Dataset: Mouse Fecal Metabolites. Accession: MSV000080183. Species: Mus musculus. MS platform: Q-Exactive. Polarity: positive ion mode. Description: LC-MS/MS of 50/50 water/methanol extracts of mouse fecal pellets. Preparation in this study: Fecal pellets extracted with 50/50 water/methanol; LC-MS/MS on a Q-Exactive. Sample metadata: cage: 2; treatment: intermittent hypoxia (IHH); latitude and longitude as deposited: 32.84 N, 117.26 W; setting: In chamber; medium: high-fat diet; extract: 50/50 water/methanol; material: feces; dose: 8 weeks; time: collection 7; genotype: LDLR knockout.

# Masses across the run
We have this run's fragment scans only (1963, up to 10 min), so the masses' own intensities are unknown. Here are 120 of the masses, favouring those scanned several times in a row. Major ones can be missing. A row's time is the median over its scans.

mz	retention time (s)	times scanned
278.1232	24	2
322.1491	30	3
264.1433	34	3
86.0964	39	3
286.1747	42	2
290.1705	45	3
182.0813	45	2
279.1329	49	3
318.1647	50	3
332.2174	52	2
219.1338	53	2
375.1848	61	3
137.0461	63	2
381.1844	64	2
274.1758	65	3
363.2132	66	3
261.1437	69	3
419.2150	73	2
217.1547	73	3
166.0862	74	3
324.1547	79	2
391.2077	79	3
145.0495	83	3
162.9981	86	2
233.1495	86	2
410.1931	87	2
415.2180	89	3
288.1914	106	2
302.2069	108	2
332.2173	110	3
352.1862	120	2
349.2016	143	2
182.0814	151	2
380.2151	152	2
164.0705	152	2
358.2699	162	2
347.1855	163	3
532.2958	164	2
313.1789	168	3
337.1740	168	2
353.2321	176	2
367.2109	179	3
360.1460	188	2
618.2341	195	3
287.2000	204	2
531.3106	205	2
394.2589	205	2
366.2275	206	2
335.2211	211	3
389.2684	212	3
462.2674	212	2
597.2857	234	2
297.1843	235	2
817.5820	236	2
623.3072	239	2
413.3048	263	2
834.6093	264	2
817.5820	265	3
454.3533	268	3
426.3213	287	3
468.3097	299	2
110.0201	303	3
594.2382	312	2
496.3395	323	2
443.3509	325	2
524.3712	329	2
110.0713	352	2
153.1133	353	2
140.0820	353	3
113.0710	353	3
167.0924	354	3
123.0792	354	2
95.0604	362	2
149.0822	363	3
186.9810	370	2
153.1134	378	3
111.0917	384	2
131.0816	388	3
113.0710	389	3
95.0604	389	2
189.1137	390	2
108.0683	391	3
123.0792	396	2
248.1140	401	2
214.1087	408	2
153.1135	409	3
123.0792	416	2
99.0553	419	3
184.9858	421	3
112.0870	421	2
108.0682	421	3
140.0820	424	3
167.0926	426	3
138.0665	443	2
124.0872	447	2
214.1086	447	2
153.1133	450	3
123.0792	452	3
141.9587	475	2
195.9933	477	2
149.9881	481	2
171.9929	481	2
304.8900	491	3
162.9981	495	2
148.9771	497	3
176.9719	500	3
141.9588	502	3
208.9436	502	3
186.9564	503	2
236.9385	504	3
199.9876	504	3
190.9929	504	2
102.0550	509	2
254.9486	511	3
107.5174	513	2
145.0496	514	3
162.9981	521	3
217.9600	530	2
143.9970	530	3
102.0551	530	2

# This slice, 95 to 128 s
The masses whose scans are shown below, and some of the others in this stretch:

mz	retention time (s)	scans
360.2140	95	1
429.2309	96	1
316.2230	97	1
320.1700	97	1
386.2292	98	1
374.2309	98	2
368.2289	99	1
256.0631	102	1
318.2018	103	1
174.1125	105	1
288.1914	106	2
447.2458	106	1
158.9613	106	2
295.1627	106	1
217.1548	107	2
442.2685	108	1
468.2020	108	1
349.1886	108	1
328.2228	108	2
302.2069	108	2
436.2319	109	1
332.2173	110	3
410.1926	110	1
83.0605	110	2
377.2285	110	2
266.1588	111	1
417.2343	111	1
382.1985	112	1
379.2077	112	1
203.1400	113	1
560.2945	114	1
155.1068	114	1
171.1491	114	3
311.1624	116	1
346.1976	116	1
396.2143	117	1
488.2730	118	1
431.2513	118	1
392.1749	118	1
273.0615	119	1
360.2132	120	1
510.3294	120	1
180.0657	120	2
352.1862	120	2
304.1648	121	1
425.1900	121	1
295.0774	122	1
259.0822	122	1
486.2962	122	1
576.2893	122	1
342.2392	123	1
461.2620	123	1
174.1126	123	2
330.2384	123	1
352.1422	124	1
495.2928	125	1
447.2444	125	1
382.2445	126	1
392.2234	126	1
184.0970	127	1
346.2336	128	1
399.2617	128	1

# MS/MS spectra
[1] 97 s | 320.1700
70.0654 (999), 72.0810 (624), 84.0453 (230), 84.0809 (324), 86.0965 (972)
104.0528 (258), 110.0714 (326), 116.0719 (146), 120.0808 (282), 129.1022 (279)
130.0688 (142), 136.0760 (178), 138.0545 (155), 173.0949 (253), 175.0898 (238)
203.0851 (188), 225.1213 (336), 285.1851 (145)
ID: Low-mass fragments fit 120.0808 C8H10N+, 86.0965 C5H12N+, 84.0809 C5H10N+, 84.0453 C4H6NO+, 72.0810 C4H10N+, 70.0654 C4H8N+. Commonly read as 120.0808 (phenylalanine immonium), 86.0965 (leucine or isoleucine immonium), 84.0809 (lysine or pipecolate immonium), though other structures fit. Formula: undetermined. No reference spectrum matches.

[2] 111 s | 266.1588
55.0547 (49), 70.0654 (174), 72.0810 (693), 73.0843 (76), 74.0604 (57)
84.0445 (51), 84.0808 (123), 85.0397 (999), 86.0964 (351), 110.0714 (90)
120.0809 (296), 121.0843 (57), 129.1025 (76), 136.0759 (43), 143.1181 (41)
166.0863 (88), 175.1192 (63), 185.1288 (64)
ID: Neutral losses: C6H12O6 to 86.0964. Low-mass fragments fit 120.0809 C8H10N+, 86.0964 C5H12N+, 85.0397 C3H5N2O+, 84.0808 C5H10N+, 84.0445 C4H6NO+, 74.0604 C3H8NO+, 72.0810 C4H10N+, 70.0654 C4H8N+. Commonly read as 120.0809 (phenylalanine immonium), 86.0964 (leucine or isoleucine immonium), 70.0654 (proline immonium), though other structures fit. Formula: undetermined. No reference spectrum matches.

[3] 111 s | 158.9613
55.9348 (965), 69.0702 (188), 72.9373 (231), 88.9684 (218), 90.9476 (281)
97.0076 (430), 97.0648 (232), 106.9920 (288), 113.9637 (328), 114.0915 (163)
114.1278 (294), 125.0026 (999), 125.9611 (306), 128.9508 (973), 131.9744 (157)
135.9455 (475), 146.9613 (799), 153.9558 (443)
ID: Reads as salt cluster ion. Confidence 0.80.

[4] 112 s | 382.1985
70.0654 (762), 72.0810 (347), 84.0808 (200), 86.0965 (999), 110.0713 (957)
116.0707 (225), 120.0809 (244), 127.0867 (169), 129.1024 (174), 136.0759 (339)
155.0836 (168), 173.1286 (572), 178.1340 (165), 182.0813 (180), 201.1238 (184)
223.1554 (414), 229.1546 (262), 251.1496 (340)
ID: C18H28N3O6+; most likely C18H27N3O6 as [M+H]+. No structure assigned. A better scan would help confirm this. Confidence 0.81.
Chance of each structure for C18H27N3O6 [M+H]+:
Tyr-Thr-Val, CC(C)C(NC(=O)C(NC(=O)C(N)Cc1ccc(O)cc1)C(C)O)C(=O)O: 0.33
none of these: 0.67
Assigned peaks:
70.0654: C4H8N+
72.0810: C4H10N+
84.0808: C5H10N+
86.0965: C5H12N+
110.0713: C5H8N3+
116.0707: C5H10NO2+
120.0809: C8H10N+
127.0867: C6H11N2O+
129.1024: C6H13N2O+
136.0759: C8H10NO+
173.1286: C8H17N2O2+
178.1340: C10H16N3+
182.0813: C9H12NO3+
201.1238: C9H17N2O3+
223.1554: C10H23O5+
229.1546: C11H21N2O3+
251.1496: C11H23O6+

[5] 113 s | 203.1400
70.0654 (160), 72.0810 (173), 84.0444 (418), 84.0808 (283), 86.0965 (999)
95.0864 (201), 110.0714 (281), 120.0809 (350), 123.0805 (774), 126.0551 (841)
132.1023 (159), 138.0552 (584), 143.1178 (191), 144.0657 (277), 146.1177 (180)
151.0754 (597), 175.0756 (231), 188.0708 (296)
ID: C9H19N2O3+; most likely C9H18N2O3 as [M+H]+. No structure assigned. A better scan would help confirm this. Confidence 0.83.
Assigned peaks:
70.0654: C4H8N+
72.0810: C4H10N+
84.0444: C4H6NO+
84.0808: C5H10N+
86.0965: C5H12N+
95.0864: C7H11+
120.0809: C8H10N+
123.0805: C8H11O+
126.0551: C6H8NO2+
132.1023: C6H14NO2+ (C3H5NO lost)
143.1178: C7H15N2O+ (C2H4O2 lost)
144.0657: C6H10NO3+ (C3H9N lost)
146.1177: C7H16NO2+ (C2H3NO lost)

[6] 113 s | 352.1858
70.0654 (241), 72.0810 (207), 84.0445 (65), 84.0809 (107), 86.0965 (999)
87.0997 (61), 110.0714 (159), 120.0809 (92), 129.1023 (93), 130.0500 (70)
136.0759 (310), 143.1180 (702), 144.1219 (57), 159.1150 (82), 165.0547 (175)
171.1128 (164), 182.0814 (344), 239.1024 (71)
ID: C17H26N3O5+; most likely C17H25N3O5 as [M+H]+. No structure assigned. Confidence 0.99.
Chance of each structure for C17H25N3O5 [M+H]+:
Gly-Leu-Tyr, CC(C)CC(NC(=O)CN)C(=O)NC(Cc1ccc(O)cc1)C(=O)O: 0.07
Gly-Ile-Tyr, CCC(C)C(NC(=O)CN)C(=O)NC(Cc1ccc(O)cc1)C(=O)O: 0.06
Ile-Gly-Tyr, CCC(C)C(N)C(=O)NCC(=O)NC(Cc1ccc(O)cc1)C(=O)O: 0.06
Leu-Gly-Tyr, CC(C)CC(N)C(=O)NCC(=O)NC(Cc1ccc(O)cc1)C(=O)O: 0.05
none of these: 0.76
Assigned peaks:
70.0654: C4H8N+
72.0810: C4H10N+
84.0445: C4H6NO+
84.0809: C5H10N+
86.0965: C5H12N+
110.0714: C5H8N3+
120.0809: C8H10N+
129.1023: C6H13N2O+
130.0500: C5H8NO3+
136.0759: C8H10NO+
143.1180: C7H15N2O+
165.0547: C9H9O3+
171.1128: C8H15N2O2+
182.0814: C9H12NO3+
239.1024: C11H15N2O4+

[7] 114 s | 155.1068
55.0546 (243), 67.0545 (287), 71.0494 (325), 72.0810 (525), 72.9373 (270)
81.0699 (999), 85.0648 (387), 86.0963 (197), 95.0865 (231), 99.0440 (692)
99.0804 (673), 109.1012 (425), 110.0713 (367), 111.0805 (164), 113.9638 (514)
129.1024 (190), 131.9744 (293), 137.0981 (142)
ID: Neutral losses: CH2O2 to 109.1012, C4H8 to 99.0440, C2H4O2 to 95.0865. Low-mass fragments fit 109.1012 C8H13+, 95.0865 C7H11+, 86.0963 C5H12N+, 81.0699 C6H9+, 67.0545 C5H7+, 55.0546 C4H7+. Commonly read as 86.0963 (leucine or isoleucine immonium), though other structures fit. Formula: undetermined. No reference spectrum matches.

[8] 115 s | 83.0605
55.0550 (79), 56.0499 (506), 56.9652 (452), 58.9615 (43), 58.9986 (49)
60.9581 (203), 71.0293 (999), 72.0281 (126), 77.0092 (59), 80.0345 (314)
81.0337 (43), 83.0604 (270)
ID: Ion formula C4H7N2+; adduct and structure open. A better scan would help confirm this. Some main peaks are unassigned, so the spectrum may be mixed.

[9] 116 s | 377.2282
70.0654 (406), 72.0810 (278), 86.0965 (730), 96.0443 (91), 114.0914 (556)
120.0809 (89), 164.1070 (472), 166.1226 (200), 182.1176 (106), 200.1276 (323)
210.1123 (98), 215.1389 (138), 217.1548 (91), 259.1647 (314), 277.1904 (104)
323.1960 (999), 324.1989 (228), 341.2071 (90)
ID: C17H33N2O7+; most likely C17H32N2O7 as [M+H]+. No structure assigned. A better scan would help confirm this. Confidence 0.83.
Assigned peaks:
70.0654: C4H8N+
72.0810: C4H10N+
86.0965: C5H12N+
96.0443: C5H6NO+
114.0914: C6H12NO+
120.0809: C8H10N+
164.1070: C10H14NO+
166.1226: C10H16NO+
182.1176: C10H16NO2+
200.1276: C10H18NO3+
215.1389: C10H19N2O3+
217.1548: C10H21N2O3+
259.1647: C12H23N2O4+
277.1904: C16H25N2O2+
323.1960: C17H27N2O4+ (3 H2O lost)
341.2071: C17H29N2O5+ (2 H2O lost)

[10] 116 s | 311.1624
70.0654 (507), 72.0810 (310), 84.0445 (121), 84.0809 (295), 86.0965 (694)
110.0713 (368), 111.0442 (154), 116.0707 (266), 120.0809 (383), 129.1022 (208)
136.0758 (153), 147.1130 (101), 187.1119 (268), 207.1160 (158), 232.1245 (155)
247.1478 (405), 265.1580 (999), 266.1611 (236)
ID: Neutral losses: CH2O2 to 265.1580, CH2O2 + H2O to 247.1478. Low-mass fragments fit 120.0809 C8H10N+, 116.0707 C5H10NO2+, 86.0965 C5H12N+, 84.0809 C5H10N+, 84.0445 C4H6NO+, 72.0810 C4H10N+, 70.0654 C4H8N+. Commonly read as 120.0809 (phenylalanine immonium), 86.0965 (leucine or isoleucine immonium), 84.0809 (lysine or pipecolate immonium), though other structures fit. Formula: undetermined. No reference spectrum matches.

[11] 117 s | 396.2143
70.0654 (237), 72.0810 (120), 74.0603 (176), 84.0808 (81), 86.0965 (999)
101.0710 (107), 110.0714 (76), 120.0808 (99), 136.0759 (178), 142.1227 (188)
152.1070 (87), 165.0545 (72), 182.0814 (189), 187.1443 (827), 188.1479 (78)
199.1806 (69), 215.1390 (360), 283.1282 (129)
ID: C19H30N3O6+; most likely C19H29N3O6 as [M+H]+. No structure assigned. Confidence 0.98. Likely class: Polypeptides.
Chance of each structure for C19H29N3O6 [M+H]+:
Thr-Leu-Tyr, CC(C)CC(NC(=O)C(N)C(C)O)C(=O)NC(Cc1ccc(O)cc1)C(=O)O: 0.27
Thr-Ile-Tyr, CCC(C)C(NC(=O)C(N)C(C)O)C(=O)NC(Cc1ccc(O)cc1)C(=O)O: 0.11
none of these: 0.62
Assigned peaks:
70.0654: C4H8N+
72.0810: C4H10N+
74.0603: C3H8NO+
84.0808: C5H10N+
86.0965: C5H12N+
101.0710: C4H9N2O+
110.0714: C5H8N3+
120.0808: C8H10N+
136.0759: C8H10NO+
142.1227: C8H16NO+
152.1070: C9H14NO+
165.0545: C9H9O3+
182.0814: C9H12NO3+
187.1443: C9H19N2O2+
199.1806: C11H23N2O+
215.1390: C10H19N2O3+
283.1282: C13H19N2O5+

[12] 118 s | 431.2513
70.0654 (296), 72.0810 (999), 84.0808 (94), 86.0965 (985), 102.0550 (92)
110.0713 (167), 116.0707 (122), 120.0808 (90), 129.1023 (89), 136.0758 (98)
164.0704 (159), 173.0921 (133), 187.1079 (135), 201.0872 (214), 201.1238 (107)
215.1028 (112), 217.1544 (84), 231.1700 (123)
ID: [M+H]+ of C19H34N4O7; a weak lead is CCC(C)C(N)C(=O)NC(C)C(=O)NC(C(=O)NC(CCC(=O)O)C(=O)O)C(C)C or something close to it. Confidence 0.51.
Assigned peaks:
70.0654: C4H8N+
72.0810: C4H10N+
84.0808: C5H10N+
86.0965: C5H12N+
102.0550: C4H8NO2+
110.0713: C5H8N3+
116.0707: C5H10NO2+
120.0808: C8H10N+
129.1023: C6H13N2O+
136.0758: C8H10NO+
164.0704: C9H10NO2+
173.0921: C7H13N2O3+
187.1079: C8H15N2O3+
201.0872: C8H13N2O4+
201.1238: C9H17N2O3+
215.1028: C9H15N2O4+
217.1544: C10H21N2O3+
231.1700: C11H23N2O3+

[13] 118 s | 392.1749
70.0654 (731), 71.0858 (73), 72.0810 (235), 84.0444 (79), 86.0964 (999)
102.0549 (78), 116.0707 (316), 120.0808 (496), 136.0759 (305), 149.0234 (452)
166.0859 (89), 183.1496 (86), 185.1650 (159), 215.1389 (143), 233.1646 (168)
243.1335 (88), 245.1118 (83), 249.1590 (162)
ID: Low-mass fragments fit 120.0808 C8H10N+, 116.0707 C5H10NO2+, 102.0549 C4H8NO2+, 86.0964 C5H12N+, 84.0444 C4H6NO+, 72.0810 C4H10N+, 71.0858 C5H11+, 70.0654 C4H8N+. Commonly read as 120.0808 (phenylalanine immonium), 86.0964 (leucine or isoleucine immonium), 70.0654 (proline immonium), though other structures fit. Formula: undetermined. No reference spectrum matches.

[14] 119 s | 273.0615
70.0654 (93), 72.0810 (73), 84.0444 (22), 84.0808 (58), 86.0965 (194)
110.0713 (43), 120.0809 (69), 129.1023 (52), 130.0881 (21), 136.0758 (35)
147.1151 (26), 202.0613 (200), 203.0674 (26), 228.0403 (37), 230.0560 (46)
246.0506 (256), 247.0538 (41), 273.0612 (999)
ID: C12H9N4O4+; most likely C12H8N4O4 as [M+H]+. No structure assigned.

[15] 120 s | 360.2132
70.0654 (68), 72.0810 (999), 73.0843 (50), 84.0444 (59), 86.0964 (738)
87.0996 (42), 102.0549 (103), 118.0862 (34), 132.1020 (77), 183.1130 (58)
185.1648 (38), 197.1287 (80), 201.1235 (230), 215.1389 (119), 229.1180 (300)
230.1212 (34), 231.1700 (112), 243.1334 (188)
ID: C16H30N3O6+; most likely C16H29N3O6 as [M+H]+. No structure assigned. Confidence 1.00.
Chance of each structure for C16H29N3O6 [M+H]+:
Val-Glu-Ile, CCC(C)C(NC(=O)C(CCC(=O)O)NC(=O)C(N)C(C)C)C(=O)O: 0.07
Glu-Val-Ile, CCC(C)C(NC(=O)C(NC(=O)C(N)CCC(=O)O)C(C)C)C(=O)O: 0.03
none of these: 0.90
Assigned peaks:
70.0654: C4H8N+
72.0810: C4H10N+
84.0444: C4H6NO+
86.0964: C5H12N+
102.0549: C4H8NO2+
132.1020: C6H14NO2+
183.1130: C9H15N2O2+
197.1287: C10H17N2O2+
201.1235: C9H17N2O3+
215.1389: C10H19N2O3+
229.1180: C10H17N2O4+
231.1700: C11H23N2O3+
243.1334: C11H19N2O4+

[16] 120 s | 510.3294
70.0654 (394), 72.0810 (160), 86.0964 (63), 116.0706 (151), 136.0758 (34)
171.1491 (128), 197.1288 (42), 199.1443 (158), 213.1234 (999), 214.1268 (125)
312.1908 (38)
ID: [M+H]+ of C25H43N5O6; a weak lead is CC(C)C(N)C(=O)NC(C(=O)NC(C(=O)N1CCCC1C(=O)N1CCCC1C(=O)O)C(C)C)C(C)C or something close to it. Confidence 0.66. Likely class: Polypeptides.
Assigned peaks:
70.0654: C4H8N+
72.0810: C4H10N+
86.0964: C5H12N+
116.0706: C5H10NO2+
171.1491: C9H19N2O+
197.1288: C10H17N2O2+
199.1443: C10H19N2O2+
213.1234: C10H17N2O3+

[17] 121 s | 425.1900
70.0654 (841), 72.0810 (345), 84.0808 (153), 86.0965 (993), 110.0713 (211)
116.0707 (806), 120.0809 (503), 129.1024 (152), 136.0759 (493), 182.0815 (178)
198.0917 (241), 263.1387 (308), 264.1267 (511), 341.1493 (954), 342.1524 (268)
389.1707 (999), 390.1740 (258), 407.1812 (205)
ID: C20H29N2O8+; most likely C20H28N2O8 as [M+H]+. No structure assigned. Confidence 0.89. Likely class: Carboxylic acids and derivatives.
Chance of each structure for C20H28N2O8 [M+H]+:
O=C(CNC(Cc1ccccc1)C(=O)N1CCCC1C(=O)O)C(O)C(O)C(O)CO (in silico): 0.12
O=C(O)C1CCCN1C(=O)C(Cc1ccccc1)NCC1(O)OC(CO)C(O)C1O (in silico): 0.04
none of these: 0.84
Assigned peaks:
70.0654: C4H8N+
72.0810: C4H10N+
84.0808: C5H10N+
86.0965: C5H12N+
116.0707: C5H10NO2+
120.0809: C8H10N+
129.1024: C6H13N2O+
136.0759: C8H10NO+
182.0815: C9H12NO3+
198.0917: C13H12NO+
263.1387: C14H19N2O3+
264.1267: C17H16N2O+•
341.1493: C19H21N2O4+
389.1707: C20H25N2O6+ (2 H2O lost)
407.1812: C20H27N2O7+ (H2O lost)

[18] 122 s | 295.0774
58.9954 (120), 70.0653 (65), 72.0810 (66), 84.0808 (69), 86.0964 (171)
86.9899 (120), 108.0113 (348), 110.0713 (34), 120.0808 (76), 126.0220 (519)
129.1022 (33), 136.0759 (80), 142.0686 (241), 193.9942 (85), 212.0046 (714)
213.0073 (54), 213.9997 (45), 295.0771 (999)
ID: C10H19N2O4S2+; most likely C10H18N2O4S2 as [M+H]+. No structure assigned. Confidence 0.81.
Chance of each structure for C10H18N2O4S2 [M+H]+:
CCC(C)C1=NC(C(=O)NCCS(=O)(=O)O)CS1: 0.48
none of these: 0.52
Assigned peaks:
58.9954: C2H3S+
70.0653: C4H8N+
72.0810: C4H10N+
84.0808: C5H10N+
86.0964: C5H12N+
86.9899: C3H3OS+
108.0113: C2H6NO2S+
120.0808: C8H10N+
126.0220: C2H8NO3S+
129.1022: C6H13N2O+
136.0759: C8H10NO+
142.0686: C7H12NS+
193.9942: C5H8NO3S2+
212.0046: C5H10NO4S2+ (C5H9N lost)
213.9997: C8H8NO2S2+
295.0771: C10H19N2O4S2+ (precursor)

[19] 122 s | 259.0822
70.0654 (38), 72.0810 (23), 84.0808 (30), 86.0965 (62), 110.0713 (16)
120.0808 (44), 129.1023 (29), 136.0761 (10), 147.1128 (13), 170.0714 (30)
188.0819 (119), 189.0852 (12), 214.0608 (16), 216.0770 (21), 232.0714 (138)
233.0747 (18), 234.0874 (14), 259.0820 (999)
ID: C12H11N4O3+; most likely C12H10N4O3 as [M+H]+. No structure assigned. Confidence 0.85. Likely class: Pteridines and derivatives.
Chance of each structure for C12H10N4O3 [M+H]+:
11-hydroxylumichrome, Cc1cc2nc3[nH]c(=O)[nH]c(=O)c3nc2cc1CO: 0.17
8-methoxy-7-methyl-1H-benzo[g]pteridine-2,4-dione, COc1cc2nc3[nH]c(=O)[nH]c(=O)c3nc2cc1C: 0.04
8-(hydroxymethyl)-7-methyl-1H-benzo[g]pteridine-2,4-dione, Cc1cc2nc3c(=O)[nH]c(=O)nc-3[nH]c2cc1CO (in silico): 0.03
none of these: 0.76
Assigned peaks:
170.0714: C10H8N3+ (C2H3NO3 lost)
188.0819: C10H10N3O+ (C2HNO2 lost)
214.0608: C11H8N3O2+ (CH3NO lost)
216.0770: C11H10N3O2+ (HNCO lost)
232.0714: C11H10N3O3+ (HCN lost)
259.0820: C12H11N4O3+ (precursor)

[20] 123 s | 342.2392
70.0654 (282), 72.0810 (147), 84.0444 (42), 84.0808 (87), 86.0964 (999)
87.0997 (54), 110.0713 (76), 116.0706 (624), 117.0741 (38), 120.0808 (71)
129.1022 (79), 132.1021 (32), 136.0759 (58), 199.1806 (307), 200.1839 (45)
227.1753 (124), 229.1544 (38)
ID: [M+H]+ of C17H31N3O4; a weak lead is Ile-Ile-Pro, CCC(C)C(N)C(=O)NC(C(=O)N1CCCC1C(=O)O)C(C)CC or something close to it. Confidence 0.52. Likely class: Carboxylic acids and derivatives.
Chance of each structure for C17H31N3O4 [M+H]+:
Ile-Ile-Pro, CCC(C)C(N)C(=O)NC(C(=O)N1CCCC1C(=O)O)C(C)CC: 0.25
Ile-Leu-Pro, CCC(C)C(N)C(=O)NC(CC(C)C)C(=O)N1CCCC1C(=O)O: 0.08
Leu-Ile-Pro, CCC(C)C(NC(=O)C(N)CC(C)C)C(=O)N1CCCC1C(=O)O: 0.05
Leu-Leu-Pro, CC(C)CC(N)C(=O)NC(CC(C)C)C(=O)N1CCCC1C(=O)O: 0.05
none of these: 0.57
Assigned peaks:
70.0654: C4H8N+
72.0810: C4H10N+
84.0444: C4H6NO+
84.0808: C5H10N+
86.0964: C5H12N+
110.0713: C5H8N3+
116.0706: C5H10NO2+
120.0808: C8H10N+
129.1022: C6H13N2O+
136.0759: C8H10NO+
199.1806: C11H23N2O+
227.1753: C12H23N2O2+

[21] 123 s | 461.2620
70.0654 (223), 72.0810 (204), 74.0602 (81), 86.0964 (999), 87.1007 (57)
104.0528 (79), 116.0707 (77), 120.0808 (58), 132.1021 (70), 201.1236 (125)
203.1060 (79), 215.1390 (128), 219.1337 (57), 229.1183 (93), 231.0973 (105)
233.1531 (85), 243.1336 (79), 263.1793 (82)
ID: C20H37N4O8+; most likely C20H36N4O8 as [M+H]+. No structure assigned. A better scan would help confirm this. Confidence 0.88.
Assigned peaks:
70.0654: C4H8N+
72.0810: C4H10N+
74.0602: C3H8NO+
86.0964: C5H12N+
116.0707: C5H10NO2+
120.0808: C8H10N+
132.1021: C6H14NO2+
201.1236: C9H17N2O3+
203.1060: C13H15O2+
215.1390: C10H19N2O3+
219.1337: C9H19N2O4+
229.1183: C10H17N2O4+
231.0973: C9H15N2O5+
233.1531: C15H21O2+
243.1336: C11H19N2O4+

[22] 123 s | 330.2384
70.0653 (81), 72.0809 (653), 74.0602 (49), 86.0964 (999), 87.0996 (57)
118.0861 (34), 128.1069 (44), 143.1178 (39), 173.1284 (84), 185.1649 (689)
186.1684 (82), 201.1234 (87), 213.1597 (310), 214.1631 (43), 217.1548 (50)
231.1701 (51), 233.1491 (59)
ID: C16H32N3O4+; most likely C16H31N3O4 as [M+H]+. No structure assigned. Confidence 0.99.
Chance of each structure for C16H31N3O4 [M+H]+:
Leu-Val-Val, CC(C)CC(N)C(=O)NC(C(=O)NC(C(=O)O)C(C)C)C(C)C: 0.11
Ile-Val-Val, CCC(C)C(N)C(=O)NC(C(=O)NC(C(=O)O)C(C)C)C(C)C: 0.05
Val-Ile-Val, CCC(C)C(NC(=O)C(N)C(C)C)C(=O)NC(C(=O)O)C(C)C: 0.05
Val-Leu-Val, CC(C)CC(NC(=O)C(N)C(C)C)C(=O)NC(C(=O)O)C(C)C: 0.03
none of these: 0.76
Assigned peaks:
70.0653: C4H8N+
72.0809: C4H10N+
74.0602: C3H8NO+
86.0964: C5H12N+
128.1069: C7H14NO+
173.1284: C8H17N2O2+
185.1649: C10H21N2O+
201.1234: C9H17N2O3+
213.1597: C11H21N2O2+
217.1548: C10H21N2O3+
231.1701: C11H23N2O3+ (C5H9NO lost)
233.1491: C10H21N2O4+ (C6H11N lost)

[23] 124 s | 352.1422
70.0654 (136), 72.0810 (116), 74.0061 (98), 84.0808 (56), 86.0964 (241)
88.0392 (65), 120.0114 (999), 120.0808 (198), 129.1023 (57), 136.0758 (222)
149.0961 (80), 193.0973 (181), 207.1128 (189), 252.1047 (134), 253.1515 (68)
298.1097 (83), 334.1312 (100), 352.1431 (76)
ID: Best ion formula, uncertain: C14H26NO7S+. Confidence 0.50.
Assigned peaks:
70.0654: C4H8N+
72.0810: C4H10N+
74.0061: C2H4NS+
84.0808: C5H10N+
86.0964: C5H12N+
88.0392: C3H6NO2+
120.0114: C3H6NO2S+
120.0808: C8H10N+
136.0758: C8H10NO+
149.0961: C10H13O+
252.1047: C13H18NO2S+
298.1097: C14H20NO4S+ (3 H2O lost)
334.1312: C14H24NO6S+ (H2O lost)
352.1431: C14H26NO7S+ (precursor)

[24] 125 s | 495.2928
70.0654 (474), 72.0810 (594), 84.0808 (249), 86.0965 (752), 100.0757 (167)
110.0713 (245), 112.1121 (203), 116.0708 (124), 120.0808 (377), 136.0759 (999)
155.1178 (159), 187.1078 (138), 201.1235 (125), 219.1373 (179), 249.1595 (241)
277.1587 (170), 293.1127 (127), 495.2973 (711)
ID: Best ion formula, uncertain: C28H39N4O4+. A better scan would help confirm this. Confidence 0.73.
Chance of each structure for C28H38N4O4 [M+H]+:
O=C1CC2NCCCNCCCCN(CCCN1)C(=O)CCc1ccc(O)c(c1)Oc1ccc2cc1 (in silico): 0.11
none of these: 0.89
Assigned peaks:
70.0654: C4H8N+
72.0810: C4H10N+
84.0808: C5H10N+
86.0965: C5H12N+
100.0757: C5H10NO+
110.0713: C5H8N3+
112.1121: C7H14N+
116.0708: C5H10NO2+
120.0808: C8H10N+
136.0759: C8H10NO+
155.1178: C8H15N2O+
187.1078: C8H15N2O3+
201.1235: C9H17N2O3+
219.1373: C14H19O2+
249.1595: C14H21N2O2+
277.1587: C20H21O+
495.2973: C28H39N4O4+ (precursor)

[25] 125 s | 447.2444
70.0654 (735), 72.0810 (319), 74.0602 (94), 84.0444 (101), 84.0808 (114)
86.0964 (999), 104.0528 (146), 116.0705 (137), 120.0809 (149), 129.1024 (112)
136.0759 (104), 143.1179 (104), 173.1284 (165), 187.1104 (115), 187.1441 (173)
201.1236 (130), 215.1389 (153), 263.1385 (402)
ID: C19H35N4O8+; most likely C19H34N4O8 as [M+H]+. No structure assigned. Confidence 0.89.
Assigned peaks:
70.0654: C4H8N+
72.0810: C4H10N+
74.0602: C3H8NO+
84.0444: C4H6NO+
84.0808: C5H10N+
86.0964: C5H12N+
116.0705: C5H10NO2+
120.0809: C8H10N+
129.1024: C6H13N2O+
136.0759: C8H10NO+
143.1179: C7H15N2O+
173.1284: C8H17N2O2+
187.1104: C11H13N3+•
187.1441: C9H19N2O2+
201.1236: C9H17N2O3+
215.1389: C10H19N2O3+

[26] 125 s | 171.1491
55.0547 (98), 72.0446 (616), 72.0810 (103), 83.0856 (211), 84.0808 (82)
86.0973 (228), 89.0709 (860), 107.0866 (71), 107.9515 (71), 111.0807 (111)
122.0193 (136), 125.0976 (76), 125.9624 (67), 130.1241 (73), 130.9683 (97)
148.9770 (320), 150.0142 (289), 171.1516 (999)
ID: Low-mass fragments fit 89.0709 C3H9N2O+, 86.0973 C5H12N+, 84.0808 C5H10N+, 83.0856 C6H11+, 72.0810 C4H10N+, 72.0446 C3H6NO+, 55.0547 C4H7+. Commonly read as 86.0973 (leucine or isoleucine immonium), though other structures fit. Formula: undetermined. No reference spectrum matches.

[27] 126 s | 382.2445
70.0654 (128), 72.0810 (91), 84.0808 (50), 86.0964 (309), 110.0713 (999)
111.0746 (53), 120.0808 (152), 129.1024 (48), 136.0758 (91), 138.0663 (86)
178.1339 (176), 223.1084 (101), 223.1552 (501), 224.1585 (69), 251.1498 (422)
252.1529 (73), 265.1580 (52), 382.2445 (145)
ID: [M+H]+ of C18H31N5O4; a weak lead is CCC(C)C(NC(=O)C(Cc1cnc[nH]1)NC(=O)C(N)CC(C)C)C(=O)O or something close to it. Confidence 0.52. Likely class: Polypeptides.
Assigned peaks:
70.0654: C4H8N+
72.0810: C4H10N+
84.0808: C5H10N+
86.0964: C5H12N+
110.0713: C5H8N3+
120.0808: C8H10N+
129.1024: C6H13N2O+
136.0758: C8H10NO+
138.0663: C6H8N3O+
178.1339: C10H16N3+
223.1084: C11H15N2O3+
223.1552: C11H19N4O+
251.1498: C12H19N4O2+
382.2445: C18H32N5O4+ (precursor)

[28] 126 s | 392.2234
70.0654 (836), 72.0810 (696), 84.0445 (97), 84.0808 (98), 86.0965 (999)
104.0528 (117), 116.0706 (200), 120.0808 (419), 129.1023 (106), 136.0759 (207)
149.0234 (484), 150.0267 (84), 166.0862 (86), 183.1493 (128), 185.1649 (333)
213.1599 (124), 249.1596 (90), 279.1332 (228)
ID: Low-mass fragments fit 120.0808 C8H10N+, 116.0706 C5H10NO2+, 86.0965 C5H12N+, 84.0808 C5H10N+, 84.0445 C4H6NO+, 72.0810 C4H10N+, 70.0654 C4H8N+. Commonly read as 120.0808 (phenylalanine immonium), 86.0965 (leucine or isoleucine immonium), 70.0654 (proline immonium), though other structures fit. Formula: undetermined. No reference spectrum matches.

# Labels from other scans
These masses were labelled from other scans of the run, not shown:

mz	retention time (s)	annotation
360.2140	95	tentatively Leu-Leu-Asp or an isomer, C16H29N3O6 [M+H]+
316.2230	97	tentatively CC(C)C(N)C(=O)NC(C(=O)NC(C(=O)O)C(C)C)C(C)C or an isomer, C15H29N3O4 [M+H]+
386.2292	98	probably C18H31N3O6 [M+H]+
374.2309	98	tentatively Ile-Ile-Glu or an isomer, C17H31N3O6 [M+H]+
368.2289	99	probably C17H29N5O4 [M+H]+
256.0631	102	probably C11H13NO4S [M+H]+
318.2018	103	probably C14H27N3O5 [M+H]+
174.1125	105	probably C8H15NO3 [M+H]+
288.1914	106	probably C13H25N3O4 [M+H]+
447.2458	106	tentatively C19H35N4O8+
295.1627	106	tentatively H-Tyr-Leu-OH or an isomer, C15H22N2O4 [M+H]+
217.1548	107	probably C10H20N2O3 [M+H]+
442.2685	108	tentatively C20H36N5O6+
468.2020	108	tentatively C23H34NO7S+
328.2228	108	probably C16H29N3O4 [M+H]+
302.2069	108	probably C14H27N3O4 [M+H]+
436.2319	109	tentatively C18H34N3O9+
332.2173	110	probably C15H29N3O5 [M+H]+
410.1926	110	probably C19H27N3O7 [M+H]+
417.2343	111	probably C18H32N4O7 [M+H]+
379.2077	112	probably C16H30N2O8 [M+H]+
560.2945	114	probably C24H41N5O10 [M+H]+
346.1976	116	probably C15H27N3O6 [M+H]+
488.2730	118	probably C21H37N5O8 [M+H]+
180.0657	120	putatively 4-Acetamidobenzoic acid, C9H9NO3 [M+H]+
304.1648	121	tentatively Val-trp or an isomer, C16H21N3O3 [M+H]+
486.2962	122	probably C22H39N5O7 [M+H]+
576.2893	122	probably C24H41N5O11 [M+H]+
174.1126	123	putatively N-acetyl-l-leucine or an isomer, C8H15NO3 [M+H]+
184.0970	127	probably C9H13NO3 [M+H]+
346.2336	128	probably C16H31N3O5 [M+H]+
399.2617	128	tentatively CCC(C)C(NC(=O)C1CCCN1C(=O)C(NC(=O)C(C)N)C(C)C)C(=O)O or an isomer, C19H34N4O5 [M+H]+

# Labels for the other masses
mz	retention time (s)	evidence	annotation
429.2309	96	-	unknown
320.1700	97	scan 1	unknown
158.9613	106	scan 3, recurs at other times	probably a salt cluster ion (perhaps background, or a peak's tail)
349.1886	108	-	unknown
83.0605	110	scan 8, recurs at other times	probably C4H7N2+ (the spectrum may be mixed) (perhaps background, or a peak's tail)
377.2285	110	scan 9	probably C17H32N2O7 [M+H]+
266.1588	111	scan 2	unknown
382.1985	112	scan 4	probably C18H27N3O6 [M+H]+
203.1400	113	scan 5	probably C9H18N2O3 [M+H]+
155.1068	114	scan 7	unknown
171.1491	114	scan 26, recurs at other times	unknown (perhaps background, or a peak's tail)
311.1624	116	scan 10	unknown
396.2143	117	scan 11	probably C19H29N3O6 [M+H]+
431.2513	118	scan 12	tentatively CCC(C)C(N)C(=O)NC(C)C(=O)NC(C(=O)NC(CCC(=O)O)C(=O)O)C(C)C or an isomer, C19H34N4O7 [M+H]+
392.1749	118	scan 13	unknown
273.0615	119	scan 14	probably C12H8N4O4 [M+H]+
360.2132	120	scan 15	probably C16H29N3O6 [M+H]+
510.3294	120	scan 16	tentatively CC(C)C(N)C(=O)NC(C(=O)NC(C(=O)N1CCCC1C(=O)N1CCCC1C(=O)O)C(C)C)C(C)C or an isomer, C25H43N5O6 [M+H]+
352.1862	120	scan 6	probably C17H25N3O5 [M+H]+
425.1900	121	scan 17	probably C20H28N2O8 [M+H]+
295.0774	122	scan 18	probably C10H18N2O4S2 [M+H]+
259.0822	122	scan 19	probably C12H10N4O3 [M+H]+
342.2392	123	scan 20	tentatively Ile-Ile-Pro or an isomer, C17H31N3O4 [M+H]+
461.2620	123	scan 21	probably C20H36N4O8 [M+H]+
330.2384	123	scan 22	probably C16H31N3O4 [M+H]+
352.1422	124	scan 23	tentatively C14H26NO7S+
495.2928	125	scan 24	tentatively C28H39N4O4+
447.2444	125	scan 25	probably C19H34N4O8 [M+H]+
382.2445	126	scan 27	tentatively CCC(C)C(NC(=O)C(Cc1cnc[nH]1)NC(=O)C(N)CC(C)C)C(=O)O or an isomer, C18H31N5O4 [M+H]+
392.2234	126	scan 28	unknown